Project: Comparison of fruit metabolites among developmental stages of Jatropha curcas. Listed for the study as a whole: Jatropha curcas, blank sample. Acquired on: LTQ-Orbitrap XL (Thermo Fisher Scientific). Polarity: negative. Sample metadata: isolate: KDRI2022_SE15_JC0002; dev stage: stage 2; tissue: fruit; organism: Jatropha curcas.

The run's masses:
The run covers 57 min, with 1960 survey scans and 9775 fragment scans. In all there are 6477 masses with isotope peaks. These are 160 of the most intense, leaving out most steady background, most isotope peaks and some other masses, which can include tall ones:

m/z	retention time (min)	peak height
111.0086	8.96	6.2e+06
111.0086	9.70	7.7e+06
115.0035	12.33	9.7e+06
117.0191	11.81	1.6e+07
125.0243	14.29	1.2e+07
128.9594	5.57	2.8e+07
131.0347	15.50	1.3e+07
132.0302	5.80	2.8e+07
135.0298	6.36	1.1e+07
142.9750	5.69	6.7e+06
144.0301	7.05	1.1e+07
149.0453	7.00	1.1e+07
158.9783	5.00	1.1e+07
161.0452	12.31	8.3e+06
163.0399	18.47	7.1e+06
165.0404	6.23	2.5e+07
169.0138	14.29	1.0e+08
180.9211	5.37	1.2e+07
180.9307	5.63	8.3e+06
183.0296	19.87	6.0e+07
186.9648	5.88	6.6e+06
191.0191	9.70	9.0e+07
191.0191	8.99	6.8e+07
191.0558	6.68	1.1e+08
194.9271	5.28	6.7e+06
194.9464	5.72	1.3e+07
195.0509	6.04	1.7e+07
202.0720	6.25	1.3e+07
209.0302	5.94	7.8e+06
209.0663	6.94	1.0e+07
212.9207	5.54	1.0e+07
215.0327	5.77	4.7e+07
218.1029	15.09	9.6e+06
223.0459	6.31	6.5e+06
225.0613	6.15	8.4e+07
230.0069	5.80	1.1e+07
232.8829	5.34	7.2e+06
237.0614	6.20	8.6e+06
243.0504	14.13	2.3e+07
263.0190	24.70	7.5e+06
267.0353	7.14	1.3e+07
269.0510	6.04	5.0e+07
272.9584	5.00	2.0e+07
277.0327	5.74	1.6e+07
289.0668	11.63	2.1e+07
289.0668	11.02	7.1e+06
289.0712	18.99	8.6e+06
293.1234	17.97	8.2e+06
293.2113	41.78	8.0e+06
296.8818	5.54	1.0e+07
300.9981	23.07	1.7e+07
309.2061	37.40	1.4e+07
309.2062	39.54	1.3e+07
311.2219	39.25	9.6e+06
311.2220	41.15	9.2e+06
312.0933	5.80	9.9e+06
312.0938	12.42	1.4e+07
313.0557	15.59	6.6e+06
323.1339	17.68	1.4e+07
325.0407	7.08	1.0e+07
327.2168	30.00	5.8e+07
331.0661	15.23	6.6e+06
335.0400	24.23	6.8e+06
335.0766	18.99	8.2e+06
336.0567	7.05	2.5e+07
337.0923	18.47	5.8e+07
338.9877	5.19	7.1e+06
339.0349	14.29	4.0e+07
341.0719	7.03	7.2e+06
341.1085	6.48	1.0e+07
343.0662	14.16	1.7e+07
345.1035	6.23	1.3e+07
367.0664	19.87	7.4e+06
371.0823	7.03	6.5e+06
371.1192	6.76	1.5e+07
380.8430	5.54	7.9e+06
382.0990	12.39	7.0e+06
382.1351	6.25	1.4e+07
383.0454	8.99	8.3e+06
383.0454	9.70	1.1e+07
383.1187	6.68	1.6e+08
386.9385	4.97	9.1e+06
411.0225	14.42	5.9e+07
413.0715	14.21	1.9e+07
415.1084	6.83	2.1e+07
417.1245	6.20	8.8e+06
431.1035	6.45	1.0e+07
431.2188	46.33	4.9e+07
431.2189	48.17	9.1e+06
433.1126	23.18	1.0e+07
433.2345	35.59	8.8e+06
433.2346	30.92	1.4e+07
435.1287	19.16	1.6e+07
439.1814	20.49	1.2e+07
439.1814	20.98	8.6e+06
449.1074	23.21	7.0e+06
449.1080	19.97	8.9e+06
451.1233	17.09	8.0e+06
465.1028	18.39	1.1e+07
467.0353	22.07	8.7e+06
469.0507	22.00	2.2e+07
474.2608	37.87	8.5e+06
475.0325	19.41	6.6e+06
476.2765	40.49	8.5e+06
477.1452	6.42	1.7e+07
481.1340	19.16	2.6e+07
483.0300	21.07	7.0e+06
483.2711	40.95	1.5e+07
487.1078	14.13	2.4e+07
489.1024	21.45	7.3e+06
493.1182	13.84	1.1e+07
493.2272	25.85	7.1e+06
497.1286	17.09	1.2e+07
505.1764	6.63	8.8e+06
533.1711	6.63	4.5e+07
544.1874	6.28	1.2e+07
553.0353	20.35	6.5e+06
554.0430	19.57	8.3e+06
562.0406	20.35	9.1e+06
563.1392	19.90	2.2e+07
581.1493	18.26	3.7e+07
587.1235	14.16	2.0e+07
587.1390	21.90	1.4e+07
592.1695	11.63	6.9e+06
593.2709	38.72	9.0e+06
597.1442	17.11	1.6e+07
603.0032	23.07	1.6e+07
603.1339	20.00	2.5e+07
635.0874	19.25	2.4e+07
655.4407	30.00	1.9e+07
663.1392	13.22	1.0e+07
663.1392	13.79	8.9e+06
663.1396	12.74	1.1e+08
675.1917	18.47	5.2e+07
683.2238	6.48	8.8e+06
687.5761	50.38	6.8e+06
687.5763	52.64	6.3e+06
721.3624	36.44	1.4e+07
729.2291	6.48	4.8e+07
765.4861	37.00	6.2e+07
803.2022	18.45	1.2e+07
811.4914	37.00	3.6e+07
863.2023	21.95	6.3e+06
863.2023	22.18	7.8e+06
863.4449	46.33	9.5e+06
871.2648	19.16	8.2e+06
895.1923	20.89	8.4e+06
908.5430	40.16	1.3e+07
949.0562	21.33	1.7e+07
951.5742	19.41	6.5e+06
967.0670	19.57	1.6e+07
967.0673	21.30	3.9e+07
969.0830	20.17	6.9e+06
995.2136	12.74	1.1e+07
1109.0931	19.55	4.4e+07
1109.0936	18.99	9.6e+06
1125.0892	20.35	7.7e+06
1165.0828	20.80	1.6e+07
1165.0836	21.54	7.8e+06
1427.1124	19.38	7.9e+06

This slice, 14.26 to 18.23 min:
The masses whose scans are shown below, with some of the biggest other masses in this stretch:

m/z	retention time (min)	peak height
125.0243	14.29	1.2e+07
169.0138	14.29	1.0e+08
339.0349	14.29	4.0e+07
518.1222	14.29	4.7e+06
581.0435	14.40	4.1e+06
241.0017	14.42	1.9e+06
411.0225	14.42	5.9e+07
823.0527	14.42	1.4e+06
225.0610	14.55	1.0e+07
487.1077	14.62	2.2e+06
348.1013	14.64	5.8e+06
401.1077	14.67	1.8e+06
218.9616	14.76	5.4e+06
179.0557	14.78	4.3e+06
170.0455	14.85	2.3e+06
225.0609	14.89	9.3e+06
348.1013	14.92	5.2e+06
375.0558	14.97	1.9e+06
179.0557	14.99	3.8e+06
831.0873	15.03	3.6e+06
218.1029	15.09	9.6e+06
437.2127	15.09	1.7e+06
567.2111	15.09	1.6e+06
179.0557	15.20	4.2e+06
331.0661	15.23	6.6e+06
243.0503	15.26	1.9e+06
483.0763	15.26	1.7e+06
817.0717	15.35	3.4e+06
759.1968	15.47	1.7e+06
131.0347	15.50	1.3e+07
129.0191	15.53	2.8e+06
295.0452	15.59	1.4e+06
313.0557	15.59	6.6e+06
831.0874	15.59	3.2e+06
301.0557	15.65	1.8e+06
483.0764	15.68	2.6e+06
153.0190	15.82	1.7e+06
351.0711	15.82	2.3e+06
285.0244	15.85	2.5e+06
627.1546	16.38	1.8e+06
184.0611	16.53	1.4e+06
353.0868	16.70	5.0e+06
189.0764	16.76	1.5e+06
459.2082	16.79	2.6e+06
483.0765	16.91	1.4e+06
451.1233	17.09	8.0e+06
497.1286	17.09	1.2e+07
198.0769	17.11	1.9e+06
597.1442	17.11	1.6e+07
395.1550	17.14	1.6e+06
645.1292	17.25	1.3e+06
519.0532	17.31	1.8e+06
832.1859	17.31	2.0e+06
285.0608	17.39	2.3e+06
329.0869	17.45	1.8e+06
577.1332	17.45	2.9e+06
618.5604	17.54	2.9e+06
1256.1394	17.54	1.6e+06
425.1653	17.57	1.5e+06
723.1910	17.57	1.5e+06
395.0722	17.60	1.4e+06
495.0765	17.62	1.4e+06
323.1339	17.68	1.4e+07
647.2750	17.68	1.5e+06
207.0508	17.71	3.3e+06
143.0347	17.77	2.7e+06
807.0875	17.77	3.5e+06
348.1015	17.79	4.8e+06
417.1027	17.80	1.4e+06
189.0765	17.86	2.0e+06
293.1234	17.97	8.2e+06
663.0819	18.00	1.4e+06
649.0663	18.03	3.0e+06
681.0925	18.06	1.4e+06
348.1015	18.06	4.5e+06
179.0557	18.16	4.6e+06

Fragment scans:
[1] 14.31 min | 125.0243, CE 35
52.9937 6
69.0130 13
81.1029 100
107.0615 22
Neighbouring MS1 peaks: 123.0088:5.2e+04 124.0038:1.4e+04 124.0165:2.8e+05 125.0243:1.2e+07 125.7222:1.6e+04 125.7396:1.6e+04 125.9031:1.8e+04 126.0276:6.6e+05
Best ion formula, uncertain: C6H5O3-. Some main peaks are unassigned, so the spectrum may be mixed.

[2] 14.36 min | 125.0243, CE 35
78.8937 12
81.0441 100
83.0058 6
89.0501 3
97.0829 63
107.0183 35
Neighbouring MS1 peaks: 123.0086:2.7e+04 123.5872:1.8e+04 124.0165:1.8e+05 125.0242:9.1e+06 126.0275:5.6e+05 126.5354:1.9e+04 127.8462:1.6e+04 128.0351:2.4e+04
Best ion formula, uncertain: C6H5O3-. A better scan would help confirm this. Some main peaks are unassigned, so the spectrum may be mixed.

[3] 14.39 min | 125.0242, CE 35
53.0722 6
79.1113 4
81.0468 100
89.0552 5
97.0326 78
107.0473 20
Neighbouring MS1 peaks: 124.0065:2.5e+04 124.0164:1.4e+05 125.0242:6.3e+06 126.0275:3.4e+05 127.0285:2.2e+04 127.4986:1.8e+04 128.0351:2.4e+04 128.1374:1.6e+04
Best ion formula, uncertain: C6H5O3-. A better scan would help confirm this. Some main peaks are unassigned, so the spectrum may be mixed.

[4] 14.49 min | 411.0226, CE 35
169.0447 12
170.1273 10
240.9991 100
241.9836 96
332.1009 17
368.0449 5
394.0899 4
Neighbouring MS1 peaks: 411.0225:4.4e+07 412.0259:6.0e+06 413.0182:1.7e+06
Likely O=C(O)c1cc(O)c(OC2OC(COS(=O)(=O)O)C(O)C(O)C2O)c(O)c1 or a close isomer (C13H16O13S, [M-H]-). Confidence 0.72.

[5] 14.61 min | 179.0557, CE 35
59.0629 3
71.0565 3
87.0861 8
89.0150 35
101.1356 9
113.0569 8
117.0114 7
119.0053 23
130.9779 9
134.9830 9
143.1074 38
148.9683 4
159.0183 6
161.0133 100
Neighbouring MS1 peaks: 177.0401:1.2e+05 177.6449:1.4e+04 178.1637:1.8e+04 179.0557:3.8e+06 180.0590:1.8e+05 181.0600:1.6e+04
Best ion formula, uncertain: C6H11O6-. Another ion of the same compound would help confirm this. Some main peaks are unassigned, so the spectrum may be mixed.

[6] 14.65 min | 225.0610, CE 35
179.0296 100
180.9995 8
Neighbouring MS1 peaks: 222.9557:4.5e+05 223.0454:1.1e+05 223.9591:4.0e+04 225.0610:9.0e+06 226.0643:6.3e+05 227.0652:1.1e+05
Best ion formula, uncertain: C7H13O8-. A better scan would help confirm this. Some main peaks are unassigned, so the spectrum may be mixed.

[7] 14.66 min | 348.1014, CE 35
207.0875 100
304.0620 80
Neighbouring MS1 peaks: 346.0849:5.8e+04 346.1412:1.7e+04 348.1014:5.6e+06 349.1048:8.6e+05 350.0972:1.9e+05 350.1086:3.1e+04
Best ion formula, uncertain: C16H18N3O4S-. A better scan would help confirm this. Some main peaks are unassigned, so the spectrum may be mixed.

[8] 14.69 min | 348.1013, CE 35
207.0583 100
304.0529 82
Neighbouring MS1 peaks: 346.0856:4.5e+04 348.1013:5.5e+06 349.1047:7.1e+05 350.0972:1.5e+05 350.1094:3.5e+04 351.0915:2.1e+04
[M-H]- of C16H19N3O4S; a weak lead is Ampicillin, CC1(C)SC2C(NC(=O)C(N)c3ccccc3)C(=O)N2C1C(=O)O or something close to it. Confidence 0.64.
Chance of each structure for C16H19N3O4S [M-H]-: 0.49 Ampicillin, CC1(C)SC2C(NC(=O)C(N)c3ccccc3)C(=O)N2C1C(=O)O; 0.05 Penicillin T, CC1(C)SC2C(NC(=O)Cc3ccc(N)cc3)C(=O)N2C1C(=O)O; 0.46 not listed

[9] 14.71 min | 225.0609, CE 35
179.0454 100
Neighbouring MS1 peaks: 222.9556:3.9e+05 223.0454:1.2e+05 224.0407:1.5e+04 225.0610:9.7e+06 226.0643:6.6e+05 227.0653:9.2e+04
Best ion formula, uncertain: C7H13O8-. A better scan would help confirm this. Some main peaks are unassigned, so the spectrum may be mixed.

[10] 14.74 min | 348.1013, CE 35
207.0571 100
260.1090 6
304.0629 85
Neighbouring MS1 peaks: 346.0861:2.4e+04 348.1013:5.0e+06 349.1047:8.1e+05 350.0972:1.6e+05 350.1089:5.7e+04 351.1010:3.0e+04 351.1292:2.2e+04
[M-H]- of C16H19N3O4S; a weak lead is Ampicillin, CC1(C)SC2C(NC(=O)C(N)c3ccccc3)C(=O)N2C1C(=O)O or something close to it. A better scan would help confirm this. Confidence 0.68.

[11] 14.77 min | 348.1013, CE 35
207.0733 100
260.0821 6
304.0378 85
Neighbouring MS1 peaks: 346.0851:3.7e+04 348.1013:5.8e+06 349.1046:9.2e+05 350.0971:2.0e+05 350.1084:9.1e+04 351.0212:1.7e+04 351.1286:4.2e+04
[M-H]- of C16H19N3O4S; a weak lead is Ampicillin, CC1(C)SC2C(NC(=O)C(N)c3ccccc3)C(=O)N2C1C(=O)O or something close to it. A better scan would help confirm this. Confidence 0.68.

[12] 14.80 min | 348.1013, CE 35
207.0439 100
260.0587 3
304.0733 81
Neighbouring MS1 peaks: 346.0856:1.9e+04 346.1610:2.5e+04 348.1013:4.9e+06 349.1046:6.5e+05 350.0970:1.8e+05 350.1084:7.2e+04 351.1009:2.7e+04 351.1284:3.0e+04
[M-H]- of C16H19N3O4S; a weak lead is Ampicillin, CC1(C)SC2C(NC(=O)C(N)c3ccccc3)C(=O)N2C1C(=O)O or something close to it. A better scan would help confirm this. Confidence 0.54.

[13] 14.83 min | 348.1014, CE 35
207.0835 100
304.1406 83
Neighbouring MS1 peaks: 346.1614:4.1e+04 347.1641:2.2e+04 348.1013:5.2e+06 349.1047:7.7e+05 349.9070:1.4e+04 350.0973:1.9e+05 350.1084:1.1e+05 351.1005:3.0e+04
[M-H]- of C16H19N3O4S; a weak lead is Ampicillin, CC1(C)SC2C(NC(=O)C(N)c3ccccc3)C(=O)N2C1C(=O)O or something close to it. A better scan would help confirm this. Confidence 0.54.

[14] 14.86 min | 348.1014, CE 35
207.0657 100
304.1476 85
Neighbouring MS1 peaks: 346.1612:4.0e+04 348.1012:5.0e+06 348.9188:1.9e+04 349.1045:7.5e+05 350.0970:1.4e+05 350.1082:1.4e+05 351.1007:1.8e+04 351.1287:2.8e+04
[M-H]- of C16H19N3O4S; a weak lead is Ampicillin, CC1(C)SC2C(NC(=O)C(N)c3ccccc3)C(=O)N2C1C(=O)O or something close to it. Confidence 0.64.
Chance of each structure for C16H19N3O4S [M-H]-: 0.32 Ampicillin, CC1(C)SC2C(NC(=O)C(N)c3ccccc3)C(=O)N2C1C(=O)O; 0.68 not listed

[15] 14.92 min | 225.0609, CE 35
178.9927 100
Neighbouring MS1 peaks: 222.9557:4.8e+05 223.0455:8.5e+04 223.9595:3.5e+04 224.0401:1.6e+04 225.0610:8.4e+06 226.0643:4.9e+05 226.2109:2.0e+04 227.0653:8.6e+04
Best ion formula, uncertain: C7H13O8-. Some main peaks are unassigned, so the spectrum may be mixed.

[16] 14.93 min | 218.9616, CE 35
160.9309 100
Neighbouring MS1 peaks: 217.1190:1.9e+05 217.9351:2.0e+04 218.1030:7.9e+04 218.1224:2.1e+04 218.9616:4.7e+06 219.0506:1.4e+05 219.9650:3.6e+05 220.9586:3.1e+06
The ion is C8H5Cl2O3-. A better scan would help confirm this. Some main peaks are unassigned, so the spectrum may be mixed.

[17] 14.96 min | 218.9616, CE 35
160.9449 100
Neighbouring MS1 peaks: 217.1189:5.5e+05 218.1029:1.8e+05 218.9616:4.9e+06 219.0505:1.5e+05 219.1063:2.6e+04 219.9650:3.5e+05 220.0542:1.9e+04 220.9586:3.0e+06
Reads as inorganic or metal-containing ion. Confidence 0.65.

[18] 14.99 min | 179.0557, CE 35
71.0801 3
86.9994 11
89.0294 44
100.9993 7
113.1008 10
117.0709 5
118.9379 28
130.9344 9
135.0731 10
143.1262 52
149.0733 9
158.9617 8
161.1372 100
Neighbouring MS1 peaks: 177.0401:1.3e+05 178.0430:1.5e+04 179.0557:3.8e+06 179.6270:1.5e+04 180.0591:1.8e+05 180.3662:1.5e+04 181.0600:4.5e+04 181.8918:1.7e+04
Best ion formula, uncertain: C6H11O6-. A better scan would help confirm this. Some main peaks are unassigned, so the spectrum may be mixed.

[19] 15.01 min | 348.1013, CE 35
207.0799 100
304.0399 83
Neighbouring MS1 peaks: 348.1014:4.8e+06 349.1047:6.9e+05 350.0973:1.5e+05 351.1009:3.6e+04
Best ion formula, uncertain: C16H18N3O4S-. A better scan would help confirm this.

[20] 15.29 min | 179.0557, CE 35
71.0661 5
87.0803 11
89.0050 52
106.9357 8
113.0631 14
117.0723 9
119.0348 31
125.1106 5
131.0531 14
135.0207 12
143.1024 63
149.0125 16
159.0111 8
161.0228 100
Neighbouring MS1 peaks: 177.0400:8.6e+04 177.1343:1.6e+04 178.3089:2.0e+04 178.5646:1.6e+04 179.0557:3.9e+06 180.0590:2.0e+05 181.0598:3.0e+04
Mass differences fit C2H4O2 to 119.0348. Best ion formula, uncertain: C6H11O6-. A better scan would help confirm this. Some main peaks are unassigned, so the spectrum may be mixed.

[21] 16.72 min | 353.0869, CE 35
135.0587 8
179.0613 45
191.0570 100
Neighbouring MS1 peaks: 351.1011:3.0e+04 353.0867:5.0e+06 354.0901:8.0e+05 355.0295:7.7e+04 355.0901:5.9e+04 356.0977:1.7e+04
[M-H]- of C16H18O9; a weak lead is Chlorogenic Acid, O=C(C=Cc1ccc(O)c(O)c1)OC1CC(O)(C(=O)O)CC(O)C1O or something close to it. Confidence 0.63.
Chance of each structure for C16H18O9 [M-H]-: 0.32 Chlorogenic Acid, O=C(C=Cc1ccc(O)c(O)c1)OC1CC(O)(C(=O)O)CC(O)C1O; 0.05 1-Caffeoylquinic acid, O=C(C=Cc1ccc(O)c(O)c1)OC1(C(=O)O)CC(O)C(O)C(O)C1; 0.03 O=C(C=Cc1ccc(O)c(O)c1)OC1CC(O)CC(O)(C(=O)O)C1O; 0.60 not listed

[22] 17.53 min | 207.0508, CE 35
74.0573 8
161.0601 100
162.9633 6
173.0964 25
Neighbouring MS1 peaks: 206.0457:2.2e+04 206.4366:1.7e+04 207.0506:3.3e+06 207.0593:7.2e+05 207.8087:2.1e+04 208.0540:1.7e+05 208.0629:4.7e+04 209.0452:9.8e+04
Best ion formula, uncertain: C7H11O7-. Another ion of the same compound would help confirm this. Some main peaks are unassigned, so the spectrum may be mixed.

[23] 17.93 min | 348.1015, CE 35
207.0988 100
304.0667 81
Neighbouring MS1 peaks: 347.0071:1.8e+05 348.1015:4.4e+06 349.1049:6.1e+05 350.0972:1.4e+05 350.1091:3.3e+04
Best ion formula, uncertain: C16H18N3O4S-. A better scan would help confirm this. Some main peaks are unassigned, so the spectrum may be mixed.

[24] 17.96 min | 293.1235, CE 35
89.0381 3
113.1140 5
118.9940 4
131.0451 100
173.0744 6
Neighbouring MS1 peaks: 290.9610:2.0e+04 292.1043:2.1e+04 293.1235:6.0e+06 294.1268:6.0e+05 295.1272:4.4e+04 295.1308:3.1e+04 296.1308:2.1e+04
The ion is C12H21O8-. A better scan would help confirm this. Some main peaks are unassigned, so the spectrum may be mixed.

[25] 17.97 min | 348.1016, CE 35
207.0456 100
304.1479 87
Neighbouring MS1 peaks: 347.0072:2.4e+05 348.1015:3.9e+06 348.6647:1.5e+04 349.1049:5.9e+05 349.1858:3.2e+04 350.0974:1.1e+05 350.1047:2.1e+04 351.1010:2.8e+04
[M-H]- of C16H19N3O4S; a weak lead is Ampicillin, CC1(C)SC2C(NC(=O)C(N)c3ccccc3)C(=O)N2C1C(=O)O or something close to it. A better scan would help confirm this. Confidence 0.54.

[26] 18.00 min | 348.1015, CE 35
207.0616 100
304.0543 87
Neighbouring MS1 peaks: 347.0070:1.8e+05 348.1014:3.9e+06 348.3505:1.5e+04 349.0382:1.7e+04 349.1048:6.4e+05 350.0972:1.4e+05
[M-H]- of C16H19N3O4S; a weak lead is Ampicillin, CC1(C)SC2C(NC(=O)C(N)c3ccccc3)C(=O)N2C1C(=O)O or something close to it. A better scan would help confirm this. Confidence 0.54.

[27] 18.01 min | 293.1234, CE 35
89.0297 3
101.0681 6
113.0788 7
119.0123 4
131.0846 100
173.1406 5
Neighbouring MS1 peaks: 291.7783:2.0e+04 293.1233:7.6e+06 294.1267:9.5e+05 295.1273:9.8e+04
The ion is C12H21O8-. A better scan would help confirm this. Some main peaks are unassigned, so the spectrum may be mixed.

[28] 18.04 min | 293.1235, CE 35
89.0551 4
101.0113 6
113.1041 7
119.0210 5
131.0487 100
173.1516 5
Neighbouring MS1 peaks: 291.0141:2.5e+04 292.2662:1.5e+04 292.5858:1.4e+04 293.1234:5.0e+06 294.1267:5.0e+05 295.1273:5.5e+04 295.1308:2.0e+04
The ion is C12H21O8-. A better scan would help confirm this. Confidence 0.95.

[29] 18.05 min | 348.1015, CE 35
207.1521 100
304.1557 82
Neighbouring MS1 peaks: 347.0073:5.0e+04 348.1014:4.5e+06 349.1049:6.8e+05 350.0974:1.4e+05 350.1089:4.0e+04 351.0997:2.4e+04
Best ion formula, uncertain: C16H18N3O4S-. A better scan would help confirm this. Some main peaks are unassigned, so the spectrum may be mixed.

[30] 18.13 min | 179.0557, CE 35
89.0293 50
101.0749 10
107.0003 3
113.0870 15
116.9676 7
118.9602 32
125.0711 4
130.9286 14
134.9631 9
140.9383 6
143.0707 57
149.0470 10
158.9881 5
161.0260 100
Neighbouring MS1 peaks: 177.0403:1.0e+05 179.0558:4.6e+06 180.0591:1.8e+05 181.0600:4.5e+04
Best ion formula, uncertain: C6H11O6-. Another ion of the same compound would help confirm this. Some main peaks are unassigned, so the spectrum may be mixed.

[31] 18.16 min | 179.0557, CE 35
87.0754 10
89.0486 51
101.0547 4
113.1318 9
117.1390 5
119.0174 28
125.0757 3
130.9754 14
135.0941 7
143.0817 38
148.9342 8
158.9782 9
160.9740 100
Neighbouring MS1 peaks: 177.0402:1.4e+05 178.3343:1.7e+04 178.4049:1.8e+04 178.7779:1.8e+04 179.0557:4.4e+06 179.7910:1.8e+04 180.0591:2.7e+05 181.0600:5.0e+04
Best ion formula, uncertain: C6H11O6-. Another ion of the same compound would help confirm this. Some main peaks are unassigned, so the spectrum may be mixed.

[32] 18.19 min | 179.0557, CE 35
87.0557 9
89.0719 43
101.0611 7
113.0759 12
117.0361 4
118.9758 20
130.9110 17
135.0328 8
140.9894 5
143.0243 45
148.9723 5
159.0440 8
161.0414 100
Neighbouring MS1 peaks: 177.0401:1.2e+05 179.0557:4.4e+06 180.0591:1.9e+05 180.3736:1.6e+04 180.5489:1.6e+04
Best ion formula, uncertain: C6H11O6-. Another ion of the same compound would help confirm this. Some main peaks are unassigned, so the spectrum may be mixed.

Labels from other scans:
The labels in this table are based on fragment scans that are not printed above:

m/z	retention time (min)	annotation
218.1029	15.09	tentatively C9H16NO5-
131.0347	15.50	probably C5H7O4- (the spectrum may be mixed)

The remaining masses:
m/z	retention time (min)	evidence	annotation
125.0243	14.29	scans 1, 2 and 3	tentatively C6H5O3- (the spectrum may be mixed)
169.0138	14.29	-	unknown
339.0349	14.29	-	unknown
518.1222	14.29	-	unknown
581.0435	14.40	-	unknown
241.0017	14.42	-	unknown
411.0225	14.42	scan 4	likely O=C(O)c1cc(O)c(OC2OC(COS(=O)(=O)O)C(O)C(O)C2O)c(O)c1 or an isomer, C13H16O13S [M-H]-
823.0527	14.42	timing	probably [2M-H]- of the molecule that gives 411.0225 (C13H16O13S)
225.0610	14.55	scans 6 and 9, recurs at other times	tentatively C7H13O8- (the spectrum may be mixed) (perhaps background, or a peak's tail)
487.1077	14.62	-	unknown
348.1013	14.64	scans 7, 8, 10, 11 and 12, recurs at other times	tentatively Ampicillin or an isomer, C16H19N3O4S [M-H]- (perhaps background, or a peak's tail)
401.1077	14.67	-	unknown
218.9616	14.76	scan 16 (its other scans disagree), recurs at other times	probably C8H5Cl2O3- (the spectrum may be mixed) (perhaps background, or a peak's tail)
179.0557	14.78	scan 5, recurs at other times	tentatively C6H11O6- (the spectrum may be mixed) (perhaps background, or a peak's tail)
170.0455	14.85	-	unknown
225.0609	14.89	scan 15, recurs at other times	tentatively C7H13O8- (the spectrum may be mixed) (perhaps background, or a peak's tail)
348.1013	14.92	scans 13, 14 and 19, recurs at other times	tentatively Ampicillin or an isomer, C16H19N3O4S [M-H]- (perhaps background, or a peak's tail)
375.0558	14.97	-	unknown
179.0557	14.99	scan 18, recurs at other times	tentatively C6H11O6- (the spectrum may be mixed) (perhaps background, or a peak's tail)
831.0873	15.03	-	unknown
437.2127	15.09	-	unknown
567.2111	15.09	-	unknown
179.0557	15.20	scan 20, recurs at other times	tentatively C6H11O6- (the spectrum may be mixed) (perhaps background, or a peak's tail)
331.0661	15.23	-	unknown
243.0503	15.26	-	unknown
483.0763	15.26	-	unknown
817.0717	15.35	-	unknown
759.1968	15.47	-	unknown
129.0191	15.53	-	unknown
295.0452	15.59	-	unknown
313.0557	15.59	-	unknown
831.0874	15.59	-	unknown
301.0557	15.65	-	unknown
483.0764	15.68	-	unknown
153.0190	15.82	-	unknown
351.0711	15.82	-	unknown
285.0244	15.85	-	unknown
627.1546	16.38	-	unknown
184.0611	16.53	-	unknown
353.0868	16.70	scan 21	tentatively Chlorogenic Acid or an isomer, C16H18O9 [M-H]-
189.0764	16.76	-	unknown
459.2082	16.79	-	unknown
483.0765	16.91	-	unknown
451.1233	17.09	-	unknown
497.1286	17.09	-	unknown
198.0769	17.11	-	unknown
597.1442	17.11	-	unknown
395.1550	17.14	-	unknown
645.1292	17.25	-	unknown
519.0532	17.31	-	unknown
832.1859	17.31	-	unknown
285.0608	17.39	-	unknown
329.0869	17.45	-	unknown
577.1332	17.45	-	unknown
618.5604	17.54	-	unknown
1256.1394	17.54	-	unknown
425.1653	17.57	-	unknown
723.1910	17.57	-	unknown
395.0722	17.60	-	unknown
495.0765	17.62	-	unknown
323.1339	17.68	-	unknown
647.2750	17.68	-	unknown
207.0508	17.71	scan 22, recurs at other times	tentatively C7H11O7- (the spectrum may be mixed) (perhaps background, or a peak's tail)
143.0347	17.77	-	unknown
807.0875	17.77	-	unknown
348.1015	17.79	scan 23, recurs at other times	tentatively C16H18N3O4S- (the spectrum may be mixed) (perhaps background, or a peak's tail)
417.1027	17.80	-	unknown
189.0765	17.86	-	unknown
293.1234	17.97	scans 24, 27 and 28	probably C12H21O8- (the spectrum may be mixed)
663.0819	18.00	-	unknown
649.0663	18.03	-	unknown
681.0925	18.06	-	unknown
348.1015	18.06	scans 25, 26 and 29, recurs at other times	tentatively Ampicillin or an isomer, C16H19N3O4S [M-H]- (perhaps background, or a peak's tail)
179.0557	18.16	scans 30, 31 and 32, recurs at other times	tentatively C6H11O6- (the spectrum may be mixed) (perhaps background, or a peak's tail)

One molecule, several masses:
- At 14.42 min, 2 masses probably come from one molecule, likely O=C(O)c1cc(O)c(OC2OC(COS(=O)(=O)O)C(O)C(O)C2O)c(O)c1 or an isomer (C13H16O13S): 411.0225 [M-H]- and 823.0527 [2M-H]-.